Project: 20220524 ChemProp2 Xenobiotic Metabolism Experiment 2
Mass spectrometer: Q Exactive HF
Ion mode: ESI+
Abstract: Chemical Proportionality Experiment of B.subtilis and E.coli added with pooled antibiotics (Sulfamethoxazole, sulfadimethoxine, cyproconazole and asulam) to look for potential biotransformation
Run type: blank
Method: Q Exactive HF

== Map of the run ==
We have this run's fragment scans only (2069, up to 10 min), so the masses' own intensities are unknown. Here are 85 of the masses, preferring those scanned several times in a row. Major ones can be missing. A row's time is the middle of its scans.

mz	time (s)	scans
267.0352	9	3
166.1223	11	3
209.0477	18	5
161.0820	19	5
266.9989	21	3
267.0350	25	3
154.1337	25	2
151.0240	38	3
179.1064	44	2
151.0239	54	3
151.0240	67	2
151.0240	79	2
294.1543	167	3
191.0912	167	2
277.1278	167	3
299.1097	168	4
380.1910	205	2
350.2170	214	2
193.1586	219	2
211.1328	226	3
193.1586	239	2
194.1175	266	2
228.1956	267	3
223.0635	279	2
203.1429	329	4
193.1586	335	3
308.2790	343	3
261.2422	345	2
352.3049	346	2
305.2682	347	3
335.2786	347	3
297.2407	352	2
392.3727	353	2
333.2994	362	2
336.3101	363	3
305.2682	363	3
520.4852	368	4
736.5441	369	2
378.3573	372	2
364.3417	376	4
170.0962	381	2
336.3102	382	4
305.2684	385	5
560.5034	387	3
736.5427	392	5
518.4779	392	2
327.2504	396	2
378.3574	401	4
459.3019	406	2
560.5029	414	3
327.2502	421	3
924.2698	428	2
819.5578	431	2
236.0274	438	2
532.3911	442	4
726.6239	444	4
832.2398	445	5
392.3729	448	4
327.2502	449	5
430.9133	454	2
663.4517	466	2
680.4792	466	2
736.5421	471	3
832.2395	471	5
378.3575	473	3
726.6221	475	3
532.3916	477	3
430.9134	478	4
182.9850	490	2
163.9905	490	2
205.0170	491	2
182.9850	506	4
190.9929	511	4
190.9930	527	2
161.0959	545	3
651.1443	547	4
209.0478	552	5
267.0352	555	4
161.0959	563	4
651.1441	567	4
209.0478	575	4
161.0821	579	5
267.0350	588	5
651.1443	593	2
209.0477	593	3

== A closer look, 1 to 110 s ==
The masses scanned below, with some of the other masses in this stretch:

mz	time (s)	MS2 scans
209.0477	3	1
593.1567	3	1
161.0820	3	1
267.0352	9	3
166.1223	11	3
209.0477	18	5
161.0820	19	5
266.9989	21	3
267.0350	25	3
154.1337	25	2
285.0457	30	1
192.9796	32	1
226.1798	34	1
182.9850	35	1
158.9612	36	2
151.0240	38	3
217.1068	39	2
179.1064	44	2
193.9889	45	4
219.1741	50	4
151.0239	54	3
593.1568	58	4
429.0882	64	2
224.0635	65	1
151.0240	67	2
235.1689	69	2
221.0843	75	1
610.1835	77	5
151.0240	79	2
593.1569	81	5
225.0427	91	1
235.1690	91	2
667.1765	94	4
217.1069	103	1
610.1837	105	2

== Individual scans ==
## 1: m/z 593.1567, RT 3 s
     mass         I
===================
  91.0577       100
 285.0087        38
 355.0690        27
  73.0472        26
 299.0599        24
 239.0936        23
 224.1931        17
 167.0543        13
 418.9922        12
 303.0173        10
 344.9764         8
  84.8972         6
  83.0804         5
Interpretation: Reads as siloxane background ion.

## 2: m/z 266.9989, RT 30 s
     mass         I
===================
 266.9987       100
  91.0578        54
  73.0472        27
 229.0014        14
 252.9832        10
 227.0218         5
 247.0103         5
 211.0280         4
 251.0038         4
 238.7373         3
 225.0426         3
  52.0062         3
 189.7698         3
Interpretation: Reads as metal adduct ion.

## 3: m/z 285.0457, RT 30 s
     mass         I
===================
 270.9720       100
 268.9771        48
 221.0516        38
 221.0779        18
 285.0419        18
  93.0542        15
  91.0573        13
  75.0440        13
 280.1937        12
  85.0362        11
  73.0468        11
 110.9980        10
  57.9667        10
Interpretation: Small ions: 93.0542 C3H9O3+, 75.0440 C3H7O2+. No confident formula. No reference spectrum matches.

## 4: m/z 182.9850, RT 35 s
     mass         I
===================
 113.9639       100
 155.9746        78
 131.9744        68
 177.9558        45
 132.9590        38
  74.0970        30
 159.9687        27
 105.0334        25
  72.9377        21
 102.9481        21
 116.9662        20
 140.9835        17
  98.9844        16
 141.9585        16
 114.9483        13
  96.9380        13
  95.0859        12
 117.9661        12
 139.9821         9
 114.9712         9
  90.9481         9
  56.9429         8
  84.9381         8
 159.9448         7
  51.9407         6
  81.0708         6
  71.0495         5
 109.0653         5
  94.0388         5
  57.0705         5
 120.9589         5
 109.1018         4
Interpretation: Reads as inorganic or metal-containing ion.

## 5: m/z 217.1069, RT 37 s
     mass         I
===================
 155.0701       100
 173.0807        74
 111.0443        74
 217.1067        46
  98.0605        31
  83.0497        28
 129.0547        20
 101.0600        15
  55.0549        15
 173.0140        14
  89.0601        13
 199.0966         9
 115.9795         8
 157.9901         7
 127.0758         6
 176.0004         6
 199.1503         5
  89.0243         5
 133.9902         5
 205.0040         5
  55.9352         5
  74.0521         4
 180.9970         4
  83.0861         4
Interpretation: Tentatively Lactone G (AA-DEG), O=C1CCCCC(=O)OCCOCCO1 (C10H16O5, [M+H]+).
Peak formulas, by exact mass: 55.0549 C4H7+; 83.0497 C5H7O+; 89.0243 C3H5O3+; 89.0601 C4H9O2+; 101.0600 C5H9O2+; 111.0443 C6H7O2+; 127.0758 C7H11O2+; 129.0547 C6H9O3+; 155.0701 C8H11O3+; 173.0807 C8H13O4+; 199.0966 C10H15O4+; 217.1067 C10H17O5+ (precursor)
Structure candidates for C10H16O5 [M+H]+, most likely first: Lactone G (AA-DEG), O=C1CCCCC(=O)OCCOCCO1 (0.60); none of these (0.40)

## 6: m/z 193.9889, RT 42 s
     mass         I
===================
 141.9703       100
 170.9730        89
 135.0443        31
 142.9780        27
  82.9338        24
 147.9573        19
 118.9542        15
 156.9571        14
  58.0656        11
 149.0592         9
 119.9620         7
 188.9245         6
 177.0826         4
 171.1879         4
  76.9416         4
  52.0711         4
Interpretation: Reads as inorganic or metal-containing ion.

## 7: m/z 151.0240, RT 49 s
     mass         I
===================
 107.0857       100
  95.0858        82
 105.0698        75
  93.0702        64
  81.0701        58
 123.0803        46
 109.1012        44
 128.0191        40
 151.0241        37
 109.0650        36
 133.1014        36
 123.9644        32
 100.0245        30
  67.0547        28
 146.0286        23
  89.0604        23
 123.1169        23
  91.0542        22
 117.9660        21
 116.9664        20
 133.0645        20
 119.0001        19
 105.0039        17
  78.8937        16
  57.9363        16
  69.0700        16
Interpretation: No confident formula. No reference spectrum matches.

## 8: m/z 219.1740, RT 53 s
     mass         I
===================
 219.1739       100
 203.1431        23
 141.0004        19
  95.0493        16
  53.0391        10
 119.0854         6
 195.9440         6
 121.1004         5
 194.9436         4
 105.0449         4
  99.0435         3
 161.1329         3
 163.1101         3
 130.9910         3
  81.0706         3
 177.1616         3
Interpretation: Ion C15H23O+, likely [M+H]+ of C15H22O; structure open.
Peak formulas, by exact mass: 53.0391 C4H5+; 81.0706 C6H9+; 95.0493 C6H7O+; 119.0854 C9H11+; 121.1004 C9H13+; 161.1329 C12H17+; 203.1431 C14H19O+; 219.1739 C15H23O+ (precursor)

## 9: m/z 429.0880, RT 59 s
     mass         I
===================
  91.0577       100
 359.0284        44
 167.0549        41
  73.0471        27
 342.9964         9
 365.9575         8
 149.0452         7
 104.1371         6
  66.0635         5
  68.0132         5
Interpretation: Reads as siloxane background ion.

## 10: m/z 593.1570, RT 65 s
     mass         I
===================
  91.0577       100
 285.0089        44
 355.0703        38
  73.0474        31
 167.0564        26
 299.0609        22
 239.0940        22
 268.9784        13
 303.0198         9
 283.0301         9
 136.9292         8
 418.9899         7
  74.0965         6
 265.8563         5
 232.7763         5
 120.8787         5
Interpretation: Reads as siloxane background ion.

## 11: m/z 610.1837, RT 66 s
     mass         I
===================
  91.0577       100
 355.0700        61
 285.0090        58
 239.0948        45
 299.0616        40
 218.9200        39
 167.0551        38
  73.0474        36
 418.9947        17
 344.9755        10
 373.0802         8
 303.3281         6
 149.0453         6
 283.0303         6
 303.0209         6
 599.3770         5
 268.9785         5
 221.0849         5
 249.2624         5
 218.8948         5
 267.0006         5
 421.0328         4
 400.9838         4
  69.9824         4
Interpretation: Reads as siloxane background ion.

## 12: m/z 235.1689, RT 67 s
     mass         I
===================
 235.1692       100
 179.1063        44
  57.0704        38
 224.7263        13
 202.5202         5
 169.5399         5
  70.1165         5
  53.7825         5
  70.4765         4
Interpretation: [M+H]+ of C15H22O2, probably 3,5-Ditert-butyl-4-hydroxybenzaldehyde, CC(C)(C)c1cc(C=O)cc(C(C)(C)C)c1O.
Peak formulas, by exact mass: 57.0704 C4H9+ (piece *C(C)(C)C); 179.1063 C11H15O2+ (piece *c1cc(C=O)cc(C(C)(C)C)c1O); 235.1692 C15H23O2+ (precursor)
Structure candidates for C15H22O2 [M+H]+, most likely first: 3,5-Ditert-butyl-4-hydroxybenzaldehyde, CC(C)(C)c1cc(C=O)cc(C(C)(C)C)c1O (0.88); 3,5-Di-tert-butylsalicylaldehyde, CC(C)(C)c1cc(C=O)c(O)c(C(C)(C)C)c1 (0.06); none of these (0.06)

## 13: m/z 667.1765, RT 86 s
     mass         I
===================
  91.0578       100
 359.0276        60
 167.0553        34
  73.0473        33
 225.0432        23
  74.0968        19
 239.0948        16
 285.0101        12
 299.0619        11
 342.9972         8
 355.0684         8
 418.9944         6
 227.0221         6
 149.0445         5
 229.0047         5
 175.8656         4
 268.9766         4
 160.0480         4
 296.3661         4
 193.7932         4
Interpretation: Reads as siloxane background ion.

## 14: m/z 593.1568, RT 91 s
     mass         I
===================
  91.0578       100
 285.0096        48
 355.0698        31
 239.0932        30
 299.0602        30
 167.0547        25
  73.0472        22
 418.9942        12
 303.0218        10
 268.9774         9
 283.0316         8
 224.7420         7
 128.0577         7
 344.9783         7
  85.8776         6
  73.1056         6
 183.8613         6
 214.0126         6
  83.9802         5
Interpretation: Reads as siloxane background ion.

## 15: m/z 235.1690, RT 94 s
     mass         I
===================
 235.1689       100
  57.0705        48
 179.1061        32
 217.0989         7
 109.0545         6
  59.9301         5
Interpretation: Tentatively 3,5-Ditert-butyl-4-hydroxybenzaldehyde, CC(C)(C)c1cc(C=O)cc(C(C)(C)C)c1O or a related isomer (C15H22O2, [M+H]+).
Peak formulas, by exact mass: 57.0705 C4H9+; 179.1061 C11H15O2+; 235.1689 C15H23O2+ (precursor)
Structure candidates for C15H22O2 [M+H]+, most likely first: 3,5-Ditert-butyl-4-hydroxybenzaldehyde, CC(C)(C)c1cc(C=O)cc(C(C)(C)C)c1O (0.41); 3,5-Di-tert-butylsalicylaldehyde, CC(C)(C)c1cc(C=O)c(O)c(C(C)(C)C)c1 (0.12); none of these (0.47)

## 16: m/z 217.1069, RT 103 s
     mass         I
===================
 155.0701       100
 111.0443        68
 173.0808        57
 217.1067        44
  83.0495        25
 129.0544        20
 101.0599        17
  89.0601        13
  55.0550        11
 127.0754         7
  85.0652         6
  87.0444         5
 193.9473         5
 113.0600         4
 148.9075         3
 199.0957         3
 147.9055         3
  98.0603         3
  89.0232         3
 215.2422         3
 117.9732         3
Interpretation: Tentatively Lactone G (AA-DEG), O=C1CCCCC(=O)OCCOCCO1 (C10H16O5, [M+H]+).
Peak formulas, by exact mass: 55.0550 C4H7+; 83.0495 C5H7O+; 85.0652 C5H9O+; 87.0444 C4H7O2+; 89.0601 C4H9O2+; 101.0599 C5H9O2+; 111.0443 C6H7O2+; 113.0600 C6H9O2+; 127.0754 C7H11O2+; 129.0544 C6H9O3+; 155.0701 C8H11O3+; 173.0808 C8H13O4+; 217.1067 C10H17O5+ (precursor)
Structure candidates for C10H16O5 [M+H]+, most likely first: Lactone G (AA-DEG), O=C1CCCCC(=O)OCCOCCO1 (0.62); none of these (0.38)

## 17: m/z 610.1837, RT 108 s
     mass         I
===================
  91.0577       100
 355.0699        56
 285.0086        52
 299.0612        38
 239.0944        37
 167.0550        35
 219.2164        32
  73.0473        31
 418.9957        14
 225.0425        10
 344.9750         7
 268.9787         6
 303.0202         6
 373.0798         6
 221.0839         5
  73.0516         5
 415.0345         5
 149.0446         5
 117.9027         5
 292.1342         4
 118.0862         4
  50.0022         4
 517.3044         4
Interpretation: Reads as siloxane background ion.

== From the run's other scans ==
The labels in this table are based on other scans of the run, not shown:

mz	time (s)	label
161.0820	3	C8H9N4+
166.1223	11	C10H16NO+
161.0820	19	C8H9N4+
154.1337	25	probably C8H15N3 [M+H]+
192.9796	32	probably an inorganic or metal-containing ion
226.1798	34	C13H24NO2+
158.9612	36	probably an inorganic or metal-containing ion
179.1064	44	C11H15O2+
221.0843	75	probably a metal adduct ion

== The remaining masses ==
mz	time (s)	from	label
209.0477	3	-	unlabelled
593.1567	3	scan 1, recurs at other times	probably a siloxane background ion (perhaps background, or a peak's tail)
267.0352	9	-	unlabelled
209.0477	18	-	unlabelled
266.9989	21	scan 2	probably a metal adduct ion
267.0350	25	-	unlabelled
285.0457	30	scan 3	unlabelled
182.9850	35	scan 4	probably an inorganic or metal-containing ion
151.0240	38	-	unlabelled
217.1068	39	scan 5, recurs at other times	tentatively Lactone G (AA-DEG), C10H16O5 [M+H]+, usually a lab contaminant (perhaps background, or a peak's tail)
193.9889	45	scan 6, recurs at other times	probably an inorganic or metal-containing ion (perhaps background, or a peak's tail)
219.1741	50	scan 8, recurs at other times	probably C15H22O [M+H]+ (perhaps background, or a peak's tail)
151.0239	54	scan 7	unlabelled
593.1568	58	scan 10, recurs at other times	probably a siloxane background ion (perhaps background, or a peak's tail)
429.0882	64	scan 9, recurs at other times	probably a siloxane background ion (perhaps background, or a peak's tail)
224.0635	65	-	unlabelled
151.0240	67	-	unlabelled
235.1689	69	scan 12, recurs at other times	likely 3,5-Ditert-butyl-4-hydroxybenzaldehyde, C15H22O2 [M+H]+, usually a lab contaminant (perhaps background, or a peak's tail)
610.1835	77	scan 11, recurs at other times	probably a siloxane background ion (perhaps background, or a peak's tail)
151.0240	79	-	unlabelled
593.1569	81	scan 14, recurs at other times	probably a siloxane background ion (perhaps background, or a peak's tail)
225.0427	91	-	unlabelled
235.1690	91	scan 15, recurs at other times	tentatively 3,5-Ditert-butyl-4-hydroxybenzaldehyde or an isomer, C15H22O2 [M+H]+, usually a lab contaminant (perhaps background, or a peak's tail)
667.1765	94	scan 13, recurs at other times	probably a siloxane background ion (perhaps background, or a peak's tail)
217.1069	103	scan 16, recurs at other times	tentatively Lactone G (AA-DEG), C10H16O5 [M+H]+, usually a lab contaminant (perhaps background, or a peak's tail)
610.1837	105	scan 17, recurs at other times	probably a siloxane background ion (perhaps background, or a peak's tail)